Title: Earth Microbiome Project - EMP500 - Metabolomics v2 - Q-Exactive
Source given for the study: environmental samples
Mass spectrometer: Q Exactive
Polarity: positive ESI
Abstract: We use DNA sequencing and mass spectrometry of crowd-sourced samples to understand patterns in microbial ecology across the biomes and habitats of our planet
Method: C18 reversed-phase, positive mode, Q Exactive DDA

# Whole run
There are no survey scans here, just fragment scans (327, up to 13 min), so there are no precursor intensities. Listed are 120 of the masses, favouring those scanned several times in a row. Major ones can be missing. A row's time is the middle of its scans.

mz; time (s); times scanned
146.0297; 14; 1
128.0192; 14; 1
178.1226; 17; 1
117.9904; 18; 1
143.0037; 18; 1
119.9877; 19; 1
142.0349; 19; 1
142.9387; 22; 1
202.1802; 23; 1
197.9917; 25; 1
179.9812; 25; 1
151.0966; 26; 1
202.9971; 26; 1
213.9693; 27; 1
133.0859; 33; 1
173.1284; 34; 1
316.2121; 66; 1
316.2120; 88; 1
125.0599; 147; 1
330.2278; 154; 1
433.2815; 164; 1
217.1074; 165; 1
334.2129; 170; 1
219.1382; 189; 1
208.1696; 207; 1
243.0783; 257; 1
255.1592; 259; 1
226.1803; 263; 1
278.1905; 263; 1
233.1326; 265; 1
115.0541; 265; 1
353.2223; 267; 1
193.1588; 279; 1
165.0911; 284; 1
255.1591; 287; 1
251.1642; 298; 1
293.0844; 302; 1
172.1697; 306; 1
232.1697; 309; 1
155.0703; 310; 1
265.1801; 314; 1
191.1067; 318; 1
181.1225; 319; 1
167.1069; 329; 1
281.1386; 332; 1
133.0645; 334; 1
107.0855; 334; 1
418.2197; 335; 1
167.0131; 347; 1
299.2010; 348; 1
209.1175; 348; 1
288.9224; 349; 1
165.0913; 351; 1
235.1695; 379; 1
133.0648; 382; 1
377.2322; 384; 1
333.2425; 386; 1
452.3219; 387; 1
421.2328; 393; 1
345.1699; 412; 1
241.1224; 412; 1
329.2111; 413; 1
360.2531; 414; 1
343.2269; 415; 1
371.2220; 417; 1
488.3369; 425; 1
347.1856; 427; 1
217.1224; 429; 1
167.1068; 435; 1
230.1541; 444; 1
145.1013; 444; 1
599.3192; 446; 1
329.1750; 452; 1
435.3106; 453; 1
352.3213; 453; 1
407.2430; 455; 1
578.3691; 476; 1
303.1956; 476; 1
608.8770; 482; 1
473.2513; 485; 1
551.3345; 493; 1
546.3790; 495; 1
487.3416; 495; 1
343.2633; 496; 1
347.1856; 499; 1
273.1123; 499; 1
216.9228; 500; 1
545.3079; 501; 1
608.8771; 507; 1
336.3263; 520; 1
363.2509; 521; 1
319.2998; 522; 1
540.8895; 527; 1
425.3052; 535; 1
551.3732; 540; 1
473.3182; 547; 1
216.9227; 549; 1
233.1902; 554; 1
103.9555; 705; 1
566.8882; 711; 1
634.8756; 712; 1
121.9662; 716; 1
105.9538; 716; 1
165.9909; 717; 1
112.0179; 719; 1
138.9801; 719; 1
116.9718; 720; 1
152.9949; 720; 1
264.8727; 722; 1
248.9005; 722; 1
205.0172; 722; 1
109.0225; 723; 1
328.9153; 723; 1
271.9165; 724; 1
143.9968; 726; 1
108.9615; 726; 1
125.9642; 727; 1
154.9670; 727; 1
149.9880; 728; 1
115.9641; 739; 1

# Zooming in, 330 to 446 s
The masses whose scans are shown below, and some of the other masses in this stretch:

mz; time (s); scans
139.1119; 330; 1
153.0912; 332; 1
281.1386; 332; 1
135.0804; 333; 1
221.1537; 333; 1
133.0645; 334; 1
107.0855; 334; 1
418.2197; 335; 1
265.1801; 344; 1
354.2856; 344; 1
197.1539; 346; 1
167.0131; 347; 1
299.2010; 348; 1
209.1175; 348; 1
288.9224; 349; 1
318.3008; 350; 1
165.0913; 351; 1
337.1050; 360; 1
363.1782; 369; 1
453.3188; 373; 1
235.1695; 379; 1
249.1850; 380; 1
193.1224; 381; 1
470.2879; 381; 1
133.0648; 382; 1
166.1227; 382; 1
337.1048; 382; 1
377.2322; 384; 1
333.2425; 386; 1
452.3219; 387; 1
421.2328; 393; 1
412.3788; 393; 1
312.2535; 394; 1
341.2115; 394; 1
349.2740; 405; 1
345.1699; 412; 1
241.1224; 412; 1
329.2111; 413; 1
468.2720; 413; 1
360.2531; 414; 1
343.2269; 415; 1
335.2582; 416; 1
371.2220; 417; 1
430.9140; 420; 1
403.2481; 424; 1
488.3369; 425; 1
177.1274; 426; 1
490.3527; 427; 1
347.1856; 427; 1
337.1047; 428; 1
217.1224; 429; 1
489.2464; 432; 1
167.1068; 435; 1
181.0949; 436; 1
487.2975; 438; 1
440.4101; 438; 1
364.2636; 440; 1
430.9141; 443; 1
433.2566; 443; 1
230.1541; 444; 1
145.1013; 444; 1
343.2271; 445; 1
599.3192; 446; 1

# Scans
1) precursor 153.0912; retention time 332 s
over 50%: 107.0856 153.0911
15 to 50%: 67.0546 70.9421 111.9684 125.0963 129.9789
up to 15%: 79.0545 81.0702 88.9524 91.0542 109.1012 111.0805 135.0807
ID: The ion is C9H13O2+. (p = 1.00).
Annotated peaks: 67.0546 = C5H7+; 79.0545 = C6H7+; 81.0702 = C6H9+; 91.0542 = C7H7+; 107.0856 = C8H11+; 109.1012 = C8H13+; 111.0805 = C7H11O+; 125.0963 = C8H13O+; 135.0807 = C9H11O+; 153.0911 = precursor

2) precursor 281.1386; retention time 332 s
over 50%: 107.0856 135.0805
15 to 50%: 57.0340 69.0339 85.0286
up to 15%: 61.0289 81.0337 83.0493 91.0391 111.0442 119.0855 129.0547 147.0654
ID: The ion is C15H21O5+. (p = 1.00).
Annotated peaks: 57.0340 = C3H5O+; 61.0289 = C2H5O2+; 69.0339 = C4H5O+; 81.0337 = C5H5O+; 83.0493 = C5H7O+; 85.0286 = C4H5O2+; 91.0391 = C3H7O3+; 107.0856 = C8H11+; 111.0442 = C6H7O2+; 119.0855 = C9H11+; 129.0547 = C6H9O3+; 135.0805 = C9H11O+; 147.0654 = C6H11O4+
Candidates for C15H22O6 [M+H-H2O]+, with the chance of each: Cc1ccc(C2OC(CO)C(O)C(C(O)CO)O2)cc1C: 0.27; Cc1ccc(C2OCC(O)C(C(O)C(O)CO)O2)cc1C: 0.09; Cc1ccc(C2OCC(O)C(C(O)C(O)CO)O2)c(C)c1: 0.07; something else: 0.57

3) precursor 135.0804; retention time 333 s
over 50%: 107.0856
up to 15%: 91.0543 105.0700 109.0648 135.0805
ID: The ion is C9H11O+. (p = 1.00). Class: Benzene and substituted derivatives.
Annotated peaks: 91.0543 = C7H7+; 105.0700 = C8H9+; 107.0856 = C8H11+; 109.0648 = C7H9O+; 135.0805 = precursor

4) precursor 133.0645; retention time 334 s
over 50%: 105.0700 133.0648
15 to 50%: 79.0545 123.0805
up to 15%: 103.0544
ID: The ion is C9H9O+. (p = 1.00). Class: Benzene and substituted derivatives.
Annotated peaks: 79.0545 = C6H7+; 103.0544 = C8H7+; 105.0700 = C8H9+; 133.0648 = precursor

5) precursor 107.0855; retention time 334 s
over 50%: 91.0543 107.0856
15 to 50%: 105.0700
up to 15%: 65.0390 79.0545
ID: The ion is C8H11+. (p = 1.00).
Annotated peaks: 65.0390 = C5H5+; 79.0545 = C6H7+; 91.0543 = C7H7+; 107.0856 = precursor

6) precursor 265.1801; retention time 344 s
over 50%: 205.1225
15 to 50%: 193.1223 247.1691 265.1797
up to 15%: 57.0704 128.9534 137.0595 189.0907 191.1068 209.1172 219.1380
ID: The ion is C16H25O3+. (p = 0.99).
Annotated peaks: 57.0704 = C4H9+; 137.0595 = C8H9O2+; 191.1068 = C12H15O2+; 193.1223 = C12H17O2+; 205.1225 = C13H17O2+; 209.1172 = C12H17O3+; 219.1380 = C14H19O2+; 247.1691 = C16H23O2+; 265.1797 = precursor

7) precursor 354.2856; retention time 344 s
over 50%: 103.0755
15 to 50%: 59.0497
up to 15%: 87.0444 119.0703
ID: C17H40NO6+; most likely C17H36O6 as [M+NH4]+. No structure assigned. (p = 0.95). Class: Organooxygen compounds.
Annotated peaks: 59.0497 = C3H7O+; 87.0444 = C4H7O2+; 103.0755 = C5H11O2+; 119.0703 = C5H11O3+
Candidates for C17H36O6 [M+NH4]+, with the chance of each: CCCCOCCOCCOCOCCOCCOCCCC: 0.42; something else: 0.58

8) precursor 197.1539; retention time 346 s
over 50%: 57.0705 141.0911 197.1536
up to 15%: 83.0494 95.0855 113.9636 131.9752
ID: C12H21O2+; most likely C12H20O2 as [M+H]+. No structure assigned. (p = 0.96).
Annotated peaks: 57.0705 = C4H9+; 83.0494 = C5H7O+; 95.0855 = C7H11+; 141.0911 = C8H13O2+; 197.1536 = precursor
Candidates for C12H20O2 [M+H]+, with the chance of each: 2-tert-butyl-5,5-dimethylcyclohexane-1,3-dione, CC1(C)CC(=O)C(C(C)(C)C)C(=O)C1: 0.44; 5,5-dimethyl-3-(2-methylpropoxy)cyclohex-2-en-1-one, CC(C)COC1=CC(=O)CC(C)(C)C1: 0.06; something else: 0.50

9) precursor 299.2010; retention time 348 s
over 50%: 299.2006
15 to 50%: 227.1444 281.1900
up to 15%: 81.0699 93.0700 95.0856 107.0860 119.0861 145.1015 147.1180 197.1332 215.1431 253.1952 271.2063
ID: The ion is C20H27O2+. (p = 1.00).
Annotated peaks: 81.0699 = C6H9+; 93.0700 = C7H9+; 95.0856 = C7H11+; 107.0860 = C8H11+; 119.0861 = C9H11+; 145.1015 = C11H13+; 197.1332 = C15H17+; 215.1431 = C15H19O+; 253.1952 = C19H25+; 271.2063 = C19H27O+; 281.1900 = C20H25O+; 299.2006 = precursor
Candidates for C20H28O3 [M+H-H2O]+, with the chance of each: C=C(C)C1C(C)C(=O)C(O)=C2C(C)CCC3C(C)CC1C23C=O: 0.10; Cyathin-B3, CC(C)C1=C2C3CC(O)C(C=O)=CC(=O)C3(C)CCC2(C)CC1: 0.06; jolkinol C, CC1=CC2C(=O)C(C)CC2(O)C(=O)C(C)=CC2C(CC1)C2(C)C: 0.05; Phomactin B2, C=C1C2=CC(O)C(C)C1(C)CCC(C)=CCCC1(C)OC1C2=O: 0.04; phomactin C, CC1=CCCC2(C)OC2C(=O)C2=CCC(C)C(C)(CC1)C2C=O: 0.03; something else: 0.72

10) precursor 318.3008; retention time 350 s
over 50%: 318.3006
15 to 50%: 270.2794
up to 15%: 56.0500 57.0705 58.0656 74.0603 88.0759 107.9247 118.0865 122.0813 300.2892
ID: [M+H]+ of C18H39NO3; a weak lead is N,N-bis(2-hydroxyethyl)tetradecan-1-amine oxide, CCCCCCCCCCCCCC[N+]([O-])(CCO)CCO or something close to it. (p = 0.69). Class: Organonitrogen compounds.
Annotated peaks: 56.0500 = C3H6N+; 57.0705 = C4H9+; 58.0656 = C3H8N+; 74.0603 = C3H8NO+; 88.0759 = C4H10NO+; 118.0865 = C5H12NO2+; 122.0813 = C4H12NO3+; 270.2794 = C17H36NO+; 300.2892 = C18H38NO2+; 318.3006 = precursor

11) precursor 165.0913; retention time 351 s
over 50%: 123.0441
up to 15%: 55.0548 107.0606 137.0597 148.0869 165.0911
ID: The ion is C10H13O2+. (p = 1.00).
Annotated peaks: 55.0548 = C4H7+; 123.0441 = C7H7O2+; 137.0597 = C8H9O2+; 165.0911 = precursor

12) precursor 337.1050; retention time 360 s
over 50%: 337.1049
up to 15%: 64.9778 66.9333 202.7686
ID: Tentative composition C18H18NaO5+. This scan alone may not settle the call.

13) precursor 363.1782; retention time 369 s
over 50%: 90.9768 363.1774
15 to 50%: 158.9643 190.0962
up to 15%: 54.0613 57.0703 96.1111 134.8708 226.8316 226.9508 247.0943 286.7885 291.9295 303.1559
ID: Losses from the precursor: C2H4O2 to 303.1559. Fragments with one fitting formula: 57.0703 C4H9+.

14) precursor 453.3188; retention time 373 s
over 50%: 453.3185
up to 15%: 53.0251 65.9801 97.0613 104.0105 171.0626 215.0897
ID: Tentative composition C24H46NaO6+. (p = 0.51).
Annotated peaks: 171.0626 = C6H12NaO4+; 215.0897 = C8H16NaO5+; 453.3185 = precursor
Candidates for C24H46O6 [M+Na]+, with the chance of each: COC(=O)CCCCCCCCCCCCCCC(C)OC1OC(C)C(O)CC1O: 0.11; something else: 0.89

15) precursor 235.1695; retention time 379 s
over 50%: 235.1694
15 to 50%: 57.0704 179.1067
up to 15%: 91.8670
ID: [M+H]+ of C15H22O2; a weak lead is 3,5-Ditert-butyl-4-hydroxybenzaldehyde, CC(C)(C)c1cc(C=O)cc(C(C)(C)C)c1O or something close to it. (p = 0.53).
Annotated peaks: 57.0704 = C4H9+; 179.1067 = C11H15O2+; 235.1694 = precursor
Candidates for C15H22O2 [M+H]+, with the chance of each: 3,5-Ditert-butyl-4-hydroxybenzaldehyde, CC(C)(C)c1cc(C=O)cc(C(C)(C)C)c1O: 0.49; 3,5-Di-tert-butylsalicylaldehyde, CC(C)(C)c1cc(C=O)c(O)c(C(C)(C)C)c1: 0.14; [2,6-di(butan-2-yl)phenyl] formate, CCC(C)c1cccc(C(C)CC)c1OC=O: 0.05; something else: 0.32

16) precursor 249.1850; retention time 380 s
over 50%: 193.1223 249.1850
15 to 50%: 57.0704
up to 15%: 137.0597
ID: The ion is C16H25O2+. (p = 1.00).
Annotated peaks: 57.0704 = C4H9+; 137.0597 = C8H9O2+; 193.1223 = C12H17O2+; 249.1850 = precursor

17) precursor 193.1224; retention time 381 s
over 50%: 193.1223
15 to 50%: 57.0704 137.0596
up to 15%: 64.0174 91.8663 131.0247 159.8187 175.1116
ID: The ion is C12H17O2+. Possibly formed in the source. (p = 1.00).
Annotated peaks: 57.0704 = C4H9+; 137.0596 = C8H9O2+; 175.1116 = C12H15O+; 193.1223 = precursor

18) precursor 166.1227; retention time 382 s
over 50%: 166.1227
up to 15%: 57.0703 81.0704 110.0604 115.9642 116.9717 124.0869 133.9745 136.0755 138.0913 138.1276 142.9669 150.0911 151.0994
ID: Tentative composition C10H16NO+. (p = 0.67).
Annotated peaks: 57.0703 = C4H9+; 81.0704 = C6H9+; 110.0604 = C6H8NO+; 136.0755 = C8H10NO+; 138.0913 = C8H12NO+; 138.1276 = C9H16N+; 150.0911 = C9H12NO+; 151.0994 = C9H13NO+•; 166.1227 = precursor

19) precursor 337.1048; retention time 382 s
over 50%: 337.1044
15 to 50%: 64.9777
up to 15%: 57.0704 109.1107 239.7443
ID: Tentative composition C18H18NaO5+. This scan alone may not settle the call.

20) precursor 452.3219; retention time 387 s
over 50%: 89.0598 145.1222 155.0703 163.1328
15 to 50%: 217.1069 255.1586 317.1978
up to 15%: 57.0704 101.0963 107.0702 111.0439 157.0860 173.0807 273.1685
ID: Tentatively Bis[2-(2-butoxyethoxy)ethyl] hexandioate, CCCCOCCOCCOC(=O)CCCCC(=O)OCCOCCOCCCC (C22H42O8, [M+NH4]+). (p = 0.70).
Annotated peaks: 57.0704 = C4H9+; 89.0598 = C4H9O2+; 101.0963 = C6H13O+; 107.0702 = C4H11O3+; 111.0439 = C6H7O2+; 145.1222 = C8H17O2+; 155.0703 = C8H11O3+; 157.0860 = C8H13O3+; 163.1328 = C8H19O3+; 173.0807 = C8H13O4+; 217.1069 = C10H17O5+
Candidates for C22H42O8 [M+NH4]+, with the chance of each: Bis[2-(2-butoxyethoxy)ethyl] hexandioate, CCCCOCCOCCOC(=O)CCCCC(=O)OCCOCCOCCCC: 0.70; bis[2-(2-butoxyethoxy)ethyl] 2-propylpropanedioate, CCCCOCCOCCOC(=O)C(CCC)C(=O)OCCOCCOCCCC: 0.03; something else: 0.27

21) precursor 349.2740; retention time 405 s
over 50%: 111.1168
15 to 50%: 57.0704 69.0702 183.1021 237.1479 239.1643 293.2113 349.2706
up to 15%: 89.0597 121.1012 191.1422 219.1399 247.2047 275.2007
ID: C22H37O3+; most likely C22H36O3 as [M+H]+. No structure assigned. (p = 0.86).
Annotated peaks: 57.0704 = C4H9+; 69.0702 = C5H9+; 111.1168 = C8H15+; 121.1012 = C9H13+; 183.1021 = C10H15O3+; 191.1422 = C13H19O+; 237.1479 = C14H21O3+; 239.1643 = C14H23O3+; 247.2047 = C17H27O+; 275.2007 = C18H27O2+; 293.2113 = C18H29O3+; 349.2706 = precursor

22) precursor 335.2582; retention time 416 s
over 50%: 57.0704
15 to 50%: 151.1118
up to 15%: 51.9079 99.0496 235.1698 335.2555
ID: C21H35O3+; most likely C21H34O3 as [M+H]+. No structure assigned. (p = 0.73).
Annotated peaks: 57.0704 = C4H9+; 151.1118 = C10H15O+; 235.1698 = C15H23O2+; 335.2555 = precursor

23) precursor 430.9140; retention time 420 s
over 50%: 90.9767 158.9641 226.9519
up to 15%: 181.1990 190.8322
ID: Reads as salt cluster ion. (p = 0.84)

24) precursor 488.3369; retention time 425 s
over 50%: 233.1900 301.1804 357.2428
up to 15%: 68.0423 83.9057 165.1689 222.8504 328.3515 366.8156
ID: C29H46NO5+; most likely C29H42O5 as [M+NH4]+. No structure assigned. (p = 0.88). Class: Benzene and substituted derivatives.
Annotated peaks: 233.1900 = C16H25O+; 301.1804 = C19H25O3+; 357.2428 = C23H33O3+

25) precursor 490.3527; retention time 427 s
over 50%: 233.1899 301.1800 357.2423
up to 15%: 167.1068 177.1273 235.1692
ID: The ion is C29H48NO5+. (p = 0.94). Class: Prenol lipids. This scan alone may not settle the call.
Annotated peaks: 167.1068 = C10H15O2+; 177.1273 = C12H17O+; 233.1899 = C16H25O+; 235.1692 = C15H23O2+; 301.1800 = C19H25O3+; 357.2423 = C23H33O3+

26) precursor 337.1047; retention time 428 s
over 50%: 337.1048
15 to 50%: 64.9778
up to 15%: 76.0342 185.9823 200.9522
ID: Tentative composition C18H18NaO5+. This scan alone may not settle the call.

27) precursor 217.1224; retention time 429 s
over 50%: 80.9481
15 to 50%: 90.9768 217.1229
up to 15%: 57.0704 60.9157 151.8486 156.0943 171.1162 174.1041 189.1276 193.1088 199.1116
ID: Tentative composition C14H17O2+. Possibly formed in the source. Much of the strong signal is not assigned to this ion.

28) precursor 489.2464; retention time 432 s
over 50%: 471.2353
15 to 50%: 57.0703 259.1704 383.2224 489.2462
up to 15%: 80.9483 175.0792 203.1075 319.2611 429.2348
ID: Tentative composition C25H38NaO8+. (p = 0.56).
Annotated peaks: 57.0703 = C4H9+; 203.1075 = C13H15O2+; 383.2224 = C24H31O4+; 471.2353 = C25H36NaO7+; 489.2462 = precursor

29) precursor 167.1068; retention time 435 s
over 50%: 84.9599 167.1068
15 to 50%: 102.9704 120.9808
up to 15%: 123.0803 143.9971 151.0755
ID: Tentative composition C10H15O2+. Another ion of the same compound would help confirm this. Much of the strong signal is not assigned to this ion.

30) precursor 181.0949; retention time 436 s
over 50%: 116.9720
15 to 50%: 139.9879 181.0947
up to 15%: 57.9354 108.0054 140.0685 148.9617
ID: Tentative composition C7H14N2NaO2+. Much of the strong signal is not assigned to this ion.

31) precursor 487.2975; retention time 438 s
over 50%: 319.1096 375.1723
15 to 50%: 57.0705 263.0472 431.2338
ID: Tentatively CC(C)(C)c1cc2c(c(C(C)(C)C)c1)OP(=O)(O)Oc1c(cc(C(C)(C)C)cc1C(C)(C)C)C2 (C29H43O4P, [M+H]+). (p = 0.53). Class: Organic phosphoric acids and derivatives.
Annotated peaks: 57.0705 = C4H9+; 263.0472 = C13H12O4P+; 319.1096 = C17H20O4P+; 375.1723 = C21H28O4P+; 431.2338 = C25H36O4P+
Candidates for C29H43O4P [M+H]+, with the chance of each: CC(C)(C)c1cc2c(c(C(C)(C)C)c1)OP(=O)(O)Oc1c(cc(C(C)(C)C)cc1C(C)(C)C)C2: 0.53; CC(C)(C)c1ccc2c(C(C)(C)C)c1Cc1c(C(C)(C)C)ccc(c1C(C)(C)C)OP(=O)(O)O2: 0.04; COP1(=O)Oc2c(cc(C(C)(C)C)cc2C(C)(C)C)-c2cc(C(C)(C)C)cc(C(C)(C)C)c2O1: 0.04; CC(C)(C)c1cc2c(c(C(C)(C)C)c1)Cc1c(cc(C(C)(C)C)cc1C(C)(C)C)OP(=O)(O)O2: 0.04; something else: 0.35

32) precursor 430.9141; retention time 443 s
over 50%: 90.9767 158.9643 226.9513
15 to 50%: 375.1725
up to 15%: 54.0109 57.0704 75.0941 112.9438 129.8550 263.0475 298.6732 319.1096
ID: Reads as salt cluster ion. (p = 0.84)

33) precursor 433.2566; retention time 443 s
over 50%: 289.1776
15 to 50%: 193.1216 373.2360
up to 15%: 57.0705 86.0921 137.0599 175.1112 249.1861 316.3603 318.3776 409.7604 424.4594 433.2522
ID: Tentative composition C23H38NaO6+. (p = 0.61).
Annotated peaks: 57.0705 = C4H9+; 137.0599 = C8H9O2+; 175.1112 = C12H15O+; 193.1216 = C12H17O2+; 289.1776 = C16H26NaO3+; 373.2360 = C21H34NaO4+; 433.2522 = precursor

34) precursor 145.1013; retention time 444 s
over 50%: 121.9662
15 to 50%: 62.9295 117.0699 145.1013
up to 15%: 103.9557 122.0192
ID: The ion is C11H13+. This scan alone may not settle the call. Much of the strong signal is not assigned to this ion.

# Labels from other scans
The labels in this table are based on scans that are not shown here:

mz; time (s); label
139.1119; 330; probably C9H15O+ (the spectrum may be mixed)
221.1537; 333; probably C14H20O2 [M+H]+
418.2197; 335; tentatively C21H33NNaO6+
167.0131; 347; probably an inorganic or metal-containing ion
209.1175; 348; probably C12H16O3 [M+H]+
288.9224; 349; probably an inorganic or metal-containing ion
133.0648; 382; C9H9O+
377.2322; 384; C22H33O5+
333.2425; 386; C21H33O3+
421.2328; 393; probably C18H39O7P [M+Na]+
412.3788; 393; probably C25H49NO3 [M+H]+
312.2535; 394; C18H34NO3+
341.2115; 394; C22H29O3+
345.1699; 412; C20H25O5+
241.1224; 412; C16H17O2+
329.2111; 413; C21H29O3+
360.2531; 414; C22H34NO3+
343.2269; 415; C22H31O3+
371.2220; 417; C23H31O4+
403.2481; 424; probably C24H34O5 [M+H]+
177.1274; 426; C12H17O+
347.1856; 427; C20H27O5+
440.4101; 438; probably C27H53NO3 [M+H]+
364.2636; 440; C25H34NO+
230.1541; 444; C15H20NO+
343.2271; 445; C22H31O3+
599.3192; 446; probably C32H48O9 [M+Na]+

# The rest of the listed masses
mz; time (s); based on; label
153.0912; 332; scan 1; C9H13O2+
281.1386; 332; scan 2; C15H21O5+
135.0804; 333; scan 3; C9H11O+
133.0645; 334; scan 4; C9H9O+
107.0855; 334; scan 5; C8H11+
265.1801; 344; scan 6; C16H25O3+
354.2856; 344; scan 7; probably C17H36O6 [M+NH4]+
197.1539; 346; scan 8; probably C12H20O2 [M+H]+
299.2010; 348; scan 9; C20H27O2+
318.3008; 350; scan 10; tentatively N,N-bis(2-hydroxyethyl)tetradecan-1-amine oxide or an isomer, C18H39NO3 [M+H]+, usually a lab contaminant
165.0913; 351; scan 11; C10H13O2+
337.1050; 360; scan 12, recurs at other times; tentatively C18H18NaO5+ (perhaps background, or a peak's tail)
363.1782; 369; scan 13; unlabelled
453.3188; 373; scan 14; tentatively C24H46NaO6+
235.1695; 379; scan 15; tentatively 3,5-Ditert-butyl-4-hydroxybenzaldehyde or an isomer, C15H22O2 [M+H]+, usually a lab contaminant
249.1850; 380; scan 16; C16H25O2+
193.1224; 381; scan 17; C12H17O2+
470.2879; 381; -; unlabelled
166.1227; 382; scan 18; tentatively C10H16NO+
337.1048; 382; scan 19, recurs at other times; tentatively C18H18NaO5+ (perhaps background, or a peak's tail)
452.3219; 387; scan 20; tentatively Bis[2-(2-butoxyethoxy)ethyl] hexandioate, C22H42O8 [M+NH4]+, usually a lab contaminant
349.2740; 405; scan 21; probably C22H36O3 [M+H]+
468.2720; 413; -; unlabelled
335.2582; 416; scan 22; probably C21H34O3 [M+H]+
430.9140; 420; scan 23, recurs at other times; probably a salt cluster ion (perhaps background, or a peak's tail)
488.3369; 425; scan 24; probably C29H42O5 [M+NH4]+
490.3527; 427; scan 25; probably C29H48NO5+
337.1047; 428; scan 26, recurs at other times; tentatively C18H18NaO5+ (perhaps background, or a peak's tail)
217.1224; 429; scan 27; tentatively C14H17O2+ (the spectrum may be mixed)
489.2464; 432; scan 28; tentatively C25H38NaO8+
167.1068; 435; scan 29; tentatively C10H15O2+ (the spectrum may be mixed)
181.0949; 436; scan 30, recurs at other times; tentatively C7H14N2NaO2+ (the spectrum may be mixed) (perhaps background, or a peak's tail)
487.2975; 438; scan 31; tentatively CC(C)(C)c1cc2c(c(C(C)(C)C)c1)OP(=O)(O)Oc1c(cc(C(C)(C)C)cc1C(C)(C)C)C2, C29H43O4P [M+H]+, usually a lab contaminant
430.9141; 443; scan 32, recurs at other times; probably a salt cluster ion (perhaps background, or a peak's tail)
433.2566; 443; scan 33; tentatively C23H38NaO6+
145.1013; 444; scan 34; probably C11H13+ (the spectrum may be mixed)